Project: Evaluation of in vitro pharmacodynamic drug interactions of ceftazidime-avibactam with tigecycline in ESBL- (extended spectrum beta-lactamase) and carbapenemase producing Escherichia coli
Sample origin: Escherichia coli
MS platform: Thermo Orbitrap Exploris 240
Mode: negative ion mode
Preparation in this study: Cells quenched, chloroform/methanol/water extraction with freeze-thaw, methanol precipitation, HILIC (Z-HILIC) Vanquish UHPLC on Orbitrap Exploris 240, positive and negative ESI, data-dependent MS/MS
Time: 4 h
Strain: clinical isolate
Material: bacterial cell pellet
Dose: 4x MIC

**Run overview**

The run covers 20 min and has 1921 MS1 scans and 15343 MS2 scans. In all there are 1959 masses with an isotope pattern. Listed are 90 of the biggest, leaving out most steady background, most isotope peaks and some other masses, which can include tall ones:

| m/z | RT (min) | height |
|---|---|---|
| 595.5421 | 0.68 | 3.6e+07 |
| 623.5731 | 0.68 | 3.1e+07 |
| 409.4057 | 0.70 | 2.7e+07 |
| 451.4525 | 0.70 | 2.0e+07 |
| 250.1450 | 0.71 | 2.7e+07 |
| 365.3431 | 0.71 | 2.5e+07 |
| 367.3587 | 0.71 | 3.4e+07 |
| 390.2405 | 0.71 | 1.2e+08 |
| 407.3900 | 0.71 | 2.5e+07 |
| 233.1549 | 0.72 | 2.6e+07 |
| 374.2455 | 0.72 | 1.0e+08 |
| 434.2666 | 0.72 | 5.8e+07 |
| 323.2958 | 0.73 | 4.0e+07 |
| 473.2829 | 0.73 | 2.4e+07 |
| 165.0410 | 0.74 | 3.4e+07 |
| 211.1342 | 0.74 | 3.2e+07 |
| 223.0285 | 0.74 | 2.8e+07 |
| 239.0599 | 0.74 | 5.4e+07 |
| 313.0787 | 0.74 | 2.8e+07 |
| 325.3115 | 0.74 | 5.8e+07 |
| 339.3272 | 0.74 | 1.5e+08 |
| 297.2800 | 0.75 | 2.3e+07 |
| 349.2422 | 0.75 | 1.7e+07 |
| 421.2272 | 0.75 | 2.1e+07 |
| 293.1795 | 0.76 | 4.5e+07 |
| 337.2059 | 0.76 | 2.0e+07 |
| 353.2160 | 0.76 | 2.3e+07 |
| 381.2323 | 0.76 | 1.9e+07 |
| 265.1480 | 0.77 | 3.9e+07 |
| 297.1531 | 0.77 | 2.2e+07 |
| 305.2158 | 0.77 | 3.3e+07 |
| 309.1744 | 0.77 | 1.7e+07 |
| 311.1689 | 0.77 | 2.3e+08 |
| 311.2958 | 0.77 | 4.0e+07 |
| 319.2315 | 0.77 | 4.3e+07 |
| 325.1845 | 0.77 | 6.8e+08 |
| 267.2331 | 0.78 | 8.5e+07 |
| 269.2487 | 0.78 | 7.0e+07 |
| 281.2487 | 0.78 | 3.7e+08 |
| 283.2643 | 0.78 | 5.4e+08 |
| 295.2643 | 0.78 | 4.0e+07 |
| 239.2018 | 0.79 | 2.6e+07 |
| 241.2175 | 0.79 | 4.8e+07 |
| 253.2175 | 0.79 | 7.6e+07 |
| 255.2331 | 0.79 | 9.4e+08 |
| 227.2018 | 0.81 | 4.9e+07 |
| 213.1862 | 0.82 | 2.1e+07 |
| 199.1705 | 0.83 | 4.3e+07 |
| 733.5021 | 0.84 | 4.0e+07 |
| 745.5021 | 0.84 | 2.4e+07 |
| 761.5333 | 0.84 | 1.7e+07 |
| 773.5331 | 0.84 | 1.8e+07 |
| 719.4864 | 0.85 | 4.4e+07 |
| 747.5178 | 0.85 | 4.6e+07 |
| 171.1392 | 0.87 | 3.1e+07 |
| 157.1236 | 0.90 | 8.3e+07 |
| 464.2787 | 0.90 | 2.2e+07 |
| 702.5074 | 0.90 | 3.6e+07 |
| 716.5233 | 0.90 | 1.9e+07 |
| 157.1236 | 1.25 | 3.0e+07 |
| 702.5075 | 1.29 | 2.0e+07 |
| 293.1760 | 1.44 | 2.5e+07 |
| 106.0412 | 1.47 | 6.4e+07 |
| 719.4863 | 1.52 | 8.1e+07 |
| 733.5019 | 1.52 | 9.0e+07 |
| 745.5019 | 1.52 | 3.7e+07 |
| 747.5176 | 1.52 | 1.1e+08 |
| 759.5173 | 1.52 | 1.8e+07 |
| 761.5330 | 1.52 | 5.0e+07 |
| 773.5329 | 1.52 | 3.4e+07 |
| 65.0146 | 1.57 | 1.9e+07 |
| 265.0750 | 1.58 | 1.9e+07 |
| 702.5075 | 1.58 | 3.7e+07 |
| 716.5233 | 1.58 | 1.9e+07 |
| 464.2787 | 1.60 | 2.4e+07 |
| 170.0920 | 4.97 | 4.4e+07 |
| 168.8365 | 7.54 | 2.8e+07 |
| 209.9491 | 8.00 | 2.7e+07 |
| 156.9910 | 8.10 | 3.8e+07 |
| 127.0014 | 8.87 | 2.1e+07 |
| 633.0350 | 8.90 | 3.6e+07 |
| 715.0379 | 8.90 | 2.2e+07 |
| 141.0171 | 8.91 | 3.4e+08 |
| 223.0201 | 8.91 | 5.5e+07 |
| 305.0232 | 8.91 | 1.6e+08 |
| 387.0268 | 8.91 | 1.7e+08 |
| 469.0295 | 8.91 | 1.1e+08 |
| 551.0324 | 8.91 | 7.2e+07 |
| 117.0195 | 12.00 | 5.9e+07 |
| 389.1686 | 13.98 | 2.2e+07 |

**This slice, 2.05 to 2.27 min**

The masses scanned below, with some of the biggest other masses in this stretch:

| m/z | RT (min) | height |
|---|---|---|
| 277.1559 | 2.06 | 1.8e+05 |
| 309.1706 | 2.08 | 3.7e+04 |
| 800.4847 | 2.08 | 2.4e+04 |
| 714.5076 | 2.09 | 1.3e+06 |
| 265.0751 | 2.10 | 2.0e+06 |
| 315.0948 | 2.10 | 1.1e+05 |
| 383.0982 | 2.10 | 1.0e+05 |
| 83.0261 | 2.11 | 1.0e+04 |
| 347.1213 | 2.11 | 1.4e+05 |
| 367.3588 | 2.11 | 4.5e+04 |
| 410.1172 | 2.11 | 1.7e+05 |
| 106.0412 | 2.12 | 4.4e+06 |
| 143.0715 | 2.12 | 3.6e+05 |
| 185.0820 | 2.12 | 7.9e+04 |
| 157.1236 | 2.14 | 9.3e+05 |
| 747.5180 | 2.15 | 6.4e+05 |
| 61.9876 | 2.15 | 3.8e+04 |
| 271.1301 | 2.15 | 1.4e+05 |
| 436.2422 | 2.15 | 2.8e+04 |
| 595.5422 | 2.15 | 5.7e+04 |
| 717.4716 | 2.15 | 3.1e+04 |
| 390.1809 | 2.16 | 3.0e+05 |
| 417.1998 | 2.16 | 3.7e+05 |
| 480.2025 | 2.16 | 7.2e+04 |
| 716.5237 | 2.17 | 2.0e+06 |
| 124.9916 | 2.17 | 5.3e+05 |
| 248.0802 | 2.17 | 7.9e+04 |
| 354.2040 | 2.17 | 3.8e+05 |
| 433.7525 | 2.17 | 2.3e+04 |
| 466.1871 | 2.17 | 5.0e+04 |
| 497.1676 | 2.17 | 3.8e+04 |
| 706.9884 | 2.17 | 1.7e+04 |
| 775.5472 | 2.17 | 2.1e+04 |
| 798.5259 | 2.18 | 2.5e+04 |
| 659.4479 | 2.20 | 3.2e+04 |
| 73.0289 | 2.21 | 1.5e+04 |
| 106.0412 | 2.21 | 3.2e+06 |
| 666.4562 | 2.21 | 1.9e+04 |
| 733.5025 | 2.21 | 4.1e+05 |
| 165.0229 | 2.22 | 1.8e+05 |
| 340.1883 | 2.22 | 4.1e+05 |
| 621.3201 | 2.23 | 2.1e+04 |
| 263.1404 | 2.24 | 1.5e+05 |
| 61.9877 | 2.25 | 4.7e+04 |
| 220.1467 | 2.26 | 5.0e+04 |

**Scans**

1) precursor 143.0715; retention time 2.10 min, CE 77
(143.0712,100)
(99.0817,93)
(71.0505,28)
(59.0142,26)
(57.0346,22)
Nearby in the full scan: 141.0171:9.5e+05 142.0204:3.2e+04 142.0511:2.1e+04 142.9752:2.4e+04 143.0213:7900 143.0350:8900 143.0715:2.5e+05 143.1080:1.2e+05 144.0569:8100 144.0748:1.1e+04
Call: C7H11O3-; most likely C7H12O3 as [M-H]-. No structure assigned. (p = 0.99).
Assigned peaks: 57.0346: C3H5O- loss of C4H6O2 | 59.0142: C2H3O2- loss of C5H8O | 71.0505: C4H7O- loss of C3H4O2 | 99.0817: C6H11O- loss of CO2 | 143.0712: C7H11O3- (precursor)
Ranked candidates for C7H12O3 [M-H]-: 0.13 7-oxoheptanoic acid, O=CCCCCCC(=O)O | 0.08 3-hydroxyhept-2-enoic acid, CCCCC(O)=CC(=O)O | 0.79 not listed

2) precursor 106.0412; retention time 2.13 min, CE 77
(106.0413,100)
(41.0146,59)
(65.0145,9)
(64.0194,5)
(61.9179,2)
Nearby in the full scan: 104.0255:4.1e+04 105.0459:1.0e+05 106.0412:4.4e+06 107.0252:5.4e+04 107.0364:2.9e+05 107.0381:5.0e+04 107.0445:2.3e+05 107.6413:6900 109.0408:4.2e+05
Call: Ion formula C5H4N3-; adduct and structure open. May be an in-source fragment. (p = 1.00).
Assigned peaks: 64.0194: C4H2N- loss of CH2N2 | 65.0145: C3HN2- loss of C2H3N | 106.0413: C5H4N3- (precursor)

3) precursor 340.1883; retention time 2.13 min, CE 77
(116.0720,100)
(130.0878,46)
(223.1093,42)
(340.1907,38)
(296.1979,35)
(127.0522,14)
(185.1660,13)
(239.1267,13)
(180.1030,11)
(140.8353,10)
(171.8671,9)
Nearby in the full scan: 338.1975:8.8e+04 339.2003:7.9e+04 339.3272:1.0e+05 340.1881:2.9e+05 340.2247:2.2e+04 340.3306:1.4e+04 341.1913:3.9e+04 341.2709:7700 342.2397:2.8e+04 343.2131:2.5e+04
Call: Ion formula C16H26N3O5-; adduct and structure open. (p = 0.99).
Assigned peaks: 116.0720: C5H10NO2- | 127.0522: C5H7N2O2- | 130.0878: C6H12NO2- | 180.1030: C10H14NO2- loss of C6H12N2O3 | 185.1660: C10H21N2O- loss of C6H5NO4 | 223.1093: C11H15N2O3- loss of C5H11NO2 | 239.1267: C11H17N3O3-• | 296.1979: C15H26N3O3- loss of CO2 | 340.1907: C16H26N3O5- (precursor)

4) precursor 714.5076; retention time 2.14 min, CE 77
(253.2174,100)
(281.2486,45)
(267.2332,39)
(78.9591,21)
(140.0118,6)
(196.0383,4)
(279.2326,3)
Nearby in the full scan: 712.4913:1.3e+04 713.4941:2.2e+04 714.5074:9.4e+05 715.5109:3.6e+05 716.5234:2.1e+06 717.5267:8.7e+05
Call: Level 3: PE 34:2 | C39H74NO8P | [M-H]-. Sum composition; the individual chains are not resolved.
Assigned peaks: 78.9591: O3P- | 140.0118: C2H7NO4P- | 253.2174: C16H29O2- | 267.2332: C17H31O2- | 281.2486: C18H33O2-

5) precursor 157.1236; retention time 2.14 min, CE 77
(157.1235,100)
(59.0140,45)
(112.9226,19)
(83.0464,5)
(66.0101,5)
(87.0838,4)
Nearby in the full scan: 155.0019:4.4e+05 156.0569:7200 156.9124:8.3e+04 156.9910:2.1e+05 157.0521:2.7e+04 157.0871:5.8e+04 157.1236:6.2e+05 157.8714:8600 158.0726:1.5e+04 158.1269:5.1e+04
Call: C9H17O2-; most likely C9H18O2 as [M-H]-. No structure assigned. (p = 0.94).
Assigned peaks: 59.0140: C2H3O2- loss of C7H14 | 157.1235: C9H17O2- (precursor)
Ranked candidates for C9H18O2 [M-H]-: 0.33 3,5,5-trimethyl-hexanoic acid, CC(CC(=O)O)CC(C)(C)C | 0.03 Heptyl acetate, CCCCCCCOC(C)=O | 0.64 not listed

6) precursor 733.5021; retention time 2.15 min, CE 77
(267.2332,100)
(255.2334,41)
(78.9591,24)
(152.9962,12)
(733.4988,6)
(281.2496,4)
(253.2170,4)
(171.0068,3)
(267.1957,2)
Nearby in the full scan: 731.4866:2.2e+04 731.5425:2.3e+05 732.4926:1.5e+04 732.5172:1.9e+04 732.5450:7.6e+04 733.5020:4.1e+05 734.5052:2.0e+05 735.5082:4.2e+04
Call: Level 3: PG 16:0_17:1 | C39H75O10P | [M-H]-.
Assigned peaks: 78.9591: O3P- | 152.9962: C3H6O5P- | 255.2334: C16H31O2- | 267.2332: C17H31O2- | 281.2496: C18H33O2- | 733.4988: C39H74O10P- (precursor)

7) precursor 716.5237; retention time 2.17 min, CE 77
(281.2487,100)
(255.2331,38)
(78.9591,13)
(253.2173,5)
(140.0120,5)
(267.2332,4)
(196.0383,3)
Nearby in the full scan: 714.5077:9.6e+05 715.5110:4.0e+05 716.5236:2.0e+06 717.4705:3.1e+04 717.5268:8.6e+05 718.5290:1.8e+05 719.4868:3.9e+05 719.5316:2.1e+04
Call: Lipid: PE 16:0_18:1 (C39H76NO8P, [M-H]-).
Assigned peaks: 78.9591: O3P- | 140.0120: C2H7NO4P- | 253.2173: C16H29O2- | 255.2331: C16H31O2- | 281.2487: C18H33O2-

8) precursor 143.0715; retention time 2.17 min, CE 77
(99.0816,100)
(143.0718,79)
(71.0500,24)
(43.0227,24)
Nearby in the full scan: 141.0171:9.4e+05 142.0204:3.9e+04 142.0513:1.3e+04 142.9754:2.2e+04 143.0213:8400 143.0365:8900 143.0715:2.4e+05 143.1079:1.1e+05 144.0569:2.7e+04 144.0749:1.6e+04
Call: C7H11O3-; most likely C7H12O3 as [M-H]-. No structure assigned. (p = 0.89).
Assigned peaks: 71.0500: C4H7O- loss of C3H4O2 | 99.0816: C6H11O- loss of CO2 | 143.0718: C7H11O3- (precursor)
Ranked candidates for C7H12O3 [M-H]-: 0.15 7-oxoheptanoic acid, O=CCCCCCC(=O)O | 0.05 5-methyl-4-oxohexanoic acid, CC(C)C(=O)CCC(=O)O | 0.05 hex-2-en-3-yl hydrogen carbonate, CC=C(CCC)OC(=O)O | 0.75 not listed

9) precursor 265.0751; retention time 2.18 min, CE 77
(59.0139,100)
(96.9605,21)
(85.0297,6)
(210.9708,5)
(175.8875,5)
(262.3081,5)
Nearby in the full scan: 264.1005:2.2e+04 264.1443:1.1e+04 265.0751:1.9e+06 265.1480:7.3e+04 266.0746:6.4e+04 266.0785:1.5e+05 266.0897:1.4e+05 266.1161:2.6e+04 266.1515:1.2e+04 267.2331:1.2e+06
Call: C10H17O6S-; most likely C10H18O6S as [M-H]-. No structure assigned. A better scan would help confirm this. (p = 0.74).
Assigned peaks: 59.0139: C2H3O2- | 85.0297: C4H5O2- loss of C6H12O4S | 96.9605: HO4S- loss of C10H16O2

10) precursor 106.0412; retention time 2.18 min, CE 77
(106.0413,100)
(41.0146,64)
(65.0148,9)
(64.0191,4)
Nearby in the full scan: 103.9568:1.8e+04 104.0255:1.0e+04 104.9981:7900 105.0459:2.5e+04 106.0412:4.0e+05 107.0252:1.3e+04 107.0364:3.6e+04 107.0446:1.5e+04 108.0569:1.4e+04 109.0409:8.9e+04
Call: Ion formula C5H4N3-; adduct and structure open. May be an in-source fragment. (p = 1.00).
Assigned peaks: 64.0191: C4H2N- loss of CH2N2 | 65.0148: C3HN2- loss of C2H3N | 106.0413: C5H4N3- (precursor)

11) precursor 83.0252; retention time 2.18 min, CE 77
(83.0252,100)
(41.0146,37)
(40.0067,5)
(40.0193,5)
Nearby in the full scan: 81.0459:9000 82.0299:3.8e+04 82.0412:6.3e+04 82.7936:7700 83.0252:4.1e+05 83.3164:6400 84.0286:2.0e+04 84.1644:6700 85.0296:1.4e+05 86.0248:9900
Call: C3H3N2O-; most likely C3H4N2O as [M-H]-. No structure assigned. (p = 0.95).
Assigned peaks: 40.0193: C2H2N- loss of HNCO | 83.0252: C3H3N2O- (precursor)
Ranked candidates for C3H4N2O [M-H]-: 0.24 N-cyanoacetamide, CC(=O)NC#N | 0.76 not listed

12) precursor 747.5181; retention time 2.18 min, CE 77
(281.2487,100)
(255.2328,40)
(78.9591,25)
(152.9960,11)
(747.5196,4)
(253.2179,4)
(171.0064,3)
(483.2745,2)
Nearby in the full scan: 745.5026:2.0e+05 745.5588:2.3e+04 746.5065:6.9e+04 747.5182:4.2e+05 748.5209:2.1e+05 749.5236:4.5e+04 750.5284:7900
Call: Lipid: PG 16:0_18:1 (C40H77O10P, [M-H]-). Double-bond positions are not determined.
Assigned peaks: 78.9591: O3P- | 152.9960: C3H6O5P- | 255.2328: C16H31O2- | 281.2487: C18H33O2- | 747.5196: C40H76O10P- (precursor)

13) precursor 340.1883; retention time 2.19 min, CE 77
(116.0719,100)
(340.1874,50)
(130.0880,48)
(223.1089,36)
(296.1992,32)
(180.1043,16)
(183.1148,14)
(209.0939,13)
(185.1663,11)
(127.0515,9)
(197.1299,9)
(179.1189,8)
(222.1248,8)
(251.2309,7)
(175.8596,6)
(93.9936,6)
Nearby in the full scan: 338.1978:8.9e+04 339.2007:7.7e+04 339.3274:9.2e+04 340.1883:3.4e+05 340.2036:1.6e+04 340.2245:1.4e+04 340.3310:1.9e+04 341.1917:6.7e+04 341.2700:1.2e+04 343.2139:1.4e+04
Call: Ion formula C16H26N3O5-; adduct and structure open. (p = 0.99).
Assigned peaks: 93.9936: C4NO2- | 116.0719: C5H10NO2- | 127.0515: C5H7N2O2- | 130.0880: C6H12NO2- | 179.1189: C10H15N2O- loss of C6H11NO4 | 183.1148: C9H15N2O2- loss of C7H11NO3 | 185.1663: C10H21N2O- loss of C6H5NO4 | 197.1299: C10H17N2O2- loss of C6H9NO3 | 209.0939: C10H13N2O3- loss of C6H13NO2 | 222.1248: C11H16N3O2- loss of C5H10O3 | 223.1089: C11H15N2O3- loss of C5H11NO2 | 296.1992: C15H26N3O3- loss of CO2 | 340.1874: C16H26N3O5- (precursor)

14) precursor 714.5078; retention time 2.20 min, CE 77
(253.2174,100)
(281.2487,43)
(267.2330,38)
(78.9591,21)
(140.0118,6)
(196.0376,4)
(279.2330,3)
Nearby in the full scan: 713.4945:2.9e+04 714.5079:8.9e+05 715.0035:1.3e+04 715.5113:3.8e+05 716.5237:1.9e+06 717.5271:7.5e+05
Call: PE 34:2, C39H74NO8P, [M-H]-; phosphatidylethanolamine by its class-specific fragments. Only the total of carbons and double bonds is known.
Assigned peaks: 78.9591: O3P- | 140.0118: C2H7NO4P- | 253.2174: C16H29O2- | 267.2330: C17H31O2- | 281.2487: C18H33O2-

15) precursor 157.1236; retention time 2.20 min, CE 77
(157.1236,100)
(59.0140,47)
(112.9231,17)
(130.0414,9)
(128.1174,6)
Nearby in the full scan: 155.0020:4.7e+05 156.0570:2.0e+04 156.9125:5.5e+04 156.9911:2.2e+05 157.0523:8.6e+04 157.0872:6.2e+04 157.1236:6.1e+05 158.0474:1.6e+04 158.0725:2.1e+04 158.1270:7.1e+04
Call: C9H17O2-; most likely C9H18O2 as [M-H]-. No structure assigned. (p = 0.98).
Assigned peaks: 59.0140: C2H3O2- loss of C7H14 | 157.1236: C9H17O2- (precursor)
Ranked candidates for C9H18O2 [M-H]-: 0.33 3,5,5-trimethyl-hexanoic acid, CC(CC(=O)O)CC(C)(C)C | 0.03 Heptyl acetate, CCCCCCCOC(C)=O | 0.64 not listed

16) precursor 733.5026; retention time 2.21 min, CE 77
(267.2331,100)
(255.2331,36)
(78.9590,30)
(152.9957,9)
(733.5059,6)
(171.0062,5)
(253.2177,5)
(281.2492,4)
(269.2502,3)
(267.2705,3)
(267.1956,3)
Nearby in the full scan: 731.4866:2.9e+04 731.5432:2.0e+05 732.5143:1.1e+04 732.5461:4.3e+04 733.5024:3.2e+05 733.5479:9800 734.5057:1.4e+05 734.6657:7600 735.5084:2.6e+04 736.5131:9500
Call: The fragments point to phosphatidylglycerol (or its isomer BMP): PG 16:0_17:1, C39H75O10P, [M-H]-.
Assigned peaks: 78.9590: O3P- | 152.9957: C3H6O5P- | 171.0062: C3H8O6P- | 253.2177: C16H29O2- | 255.2331: C16H31O2- | 267.2331: C17H31O2- | 281.2492: C18H33O2- | 733.5059: C39H74O10P- (precursor)

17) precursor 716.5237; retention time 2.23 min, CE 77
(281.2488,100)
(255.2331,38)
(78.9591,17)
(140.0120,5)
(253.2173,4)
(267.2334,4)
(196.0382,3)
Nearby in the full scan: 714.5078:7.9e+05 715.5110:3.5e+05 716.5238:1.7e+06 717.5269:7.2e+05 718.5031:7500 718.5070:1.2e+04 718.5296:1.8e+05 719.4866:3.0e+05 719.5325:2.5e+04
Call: [M-H]- of PE 16:0_18:1, C39H76NO8P (rule-based lipid annotation).
Assigned peaks: 78.9591: O3P- | 140.0120: C2H7NO4P- | 253.2173: C16H29O2- | 255.2331: C16H31O2- | 281.2488: C18H33O2-

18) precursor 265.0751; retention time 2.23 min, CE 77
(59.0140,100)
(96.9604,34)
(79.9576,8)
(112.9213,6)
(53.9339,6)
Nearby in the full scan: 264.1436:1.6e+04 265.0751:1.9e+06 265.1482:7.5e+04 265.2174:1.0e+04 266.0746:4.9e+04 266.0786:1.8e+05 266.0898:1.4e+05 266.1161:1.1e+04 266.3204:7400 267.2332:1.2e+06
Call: Best ion formula, uncertain: C10H17O6S-. A better scan would help confirm this. (p = 0.87).
Assigned peaks: 59.0140: C2H3O2- | 96.9604: HO4S- loss of C10H16O2

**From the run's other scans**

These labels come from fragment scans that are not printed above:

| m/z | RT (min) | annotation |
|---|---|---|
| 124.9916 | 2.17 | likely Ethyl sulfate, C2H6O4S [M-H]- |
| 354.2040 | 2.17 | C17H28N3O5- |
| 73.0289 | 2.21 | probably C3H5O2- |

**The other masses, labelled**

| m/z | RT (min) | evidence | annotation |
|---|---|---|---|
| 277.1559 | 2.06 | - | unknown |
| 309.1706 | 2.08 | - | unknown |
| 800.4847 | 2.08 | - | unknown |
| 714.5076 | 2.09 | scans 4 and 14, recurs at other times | PE 34:2, C39H74NO8P [M-H]- (perhaps background, or a peak's tail) |
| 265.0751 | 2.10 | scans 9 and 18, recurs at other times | probably C10H18O6S [M-H]- (perhaps background, or a peak's tail) |
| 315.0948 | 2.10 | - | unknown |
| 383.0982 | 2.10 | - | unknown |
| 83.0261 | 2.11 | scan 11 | probably C3H4N2O [M-H]- |
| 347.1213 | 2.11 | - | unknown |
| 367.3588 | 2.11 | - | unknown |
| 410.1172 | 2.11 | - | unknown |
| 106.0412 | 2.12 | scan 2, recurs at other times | C5H4N3- (perhaps background, or a peak's tail) |
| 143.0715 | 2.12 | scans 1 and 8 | probably C7H12O3 [M-H]- |
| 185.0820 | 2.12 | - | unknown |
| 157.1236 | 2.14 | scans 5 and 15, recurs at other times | probably C9H18O2 [M-H]- (perhaps background, or a peak's tail) |
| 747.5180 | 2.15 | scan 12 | PG 16:0_18:1 or its isomer BMP, C40H77O10P [M-H]- |
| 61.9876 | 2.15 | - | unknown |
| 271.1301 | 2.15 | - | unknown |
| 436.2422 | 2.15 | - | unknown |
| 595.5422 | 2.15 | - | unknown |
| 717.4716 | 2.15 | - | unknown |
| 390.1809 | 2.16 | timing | probably [M+Cl]- of the molecule that gives 354.2040 (C17H29N3O5) |
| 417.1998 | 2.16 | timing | probably [M+NO3]- of the molecule that gives 354.2040 (C17H29N3O5) |
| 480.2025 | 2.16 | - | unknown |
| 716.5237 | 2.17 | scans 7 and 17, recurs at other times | PE 16:0_18:1, C39H76NO8P [M-H]- (perhaps background, or a peak's tail) |
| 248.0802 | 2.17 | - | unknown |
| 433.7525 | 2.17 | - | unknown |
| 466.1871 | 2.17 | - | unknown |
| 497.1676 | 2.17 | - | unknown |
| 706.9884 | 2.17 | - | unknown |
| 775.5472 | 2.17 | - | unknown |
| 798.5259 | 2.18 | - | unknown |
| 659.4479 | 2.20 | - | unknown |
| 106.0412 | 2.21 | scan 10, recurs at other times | C5H4N3- (perhaps background, or a peak's tail) |
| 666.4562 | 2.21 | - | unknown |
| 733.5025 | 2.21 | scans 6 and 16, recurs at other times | PG 16:0_17:1 or its isomer BMP, C39H75O10P [M-H]- (perhaps background, or a peak's tail) |
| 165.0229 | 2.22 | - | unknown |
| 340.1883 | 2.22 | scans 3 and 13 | C16H26N3O5- |
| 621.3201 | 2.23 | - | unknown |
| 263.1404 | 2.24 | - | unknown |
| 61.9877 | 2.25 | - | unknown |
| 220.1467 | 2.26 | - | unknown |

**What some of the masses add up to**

- At 2.17 min, 3 masses probably come from one molecule, C17H29N3O5: 354.2040 [M-H]-, 390.1809 [M+Cl]- and 417.1998 [M+NO3]-.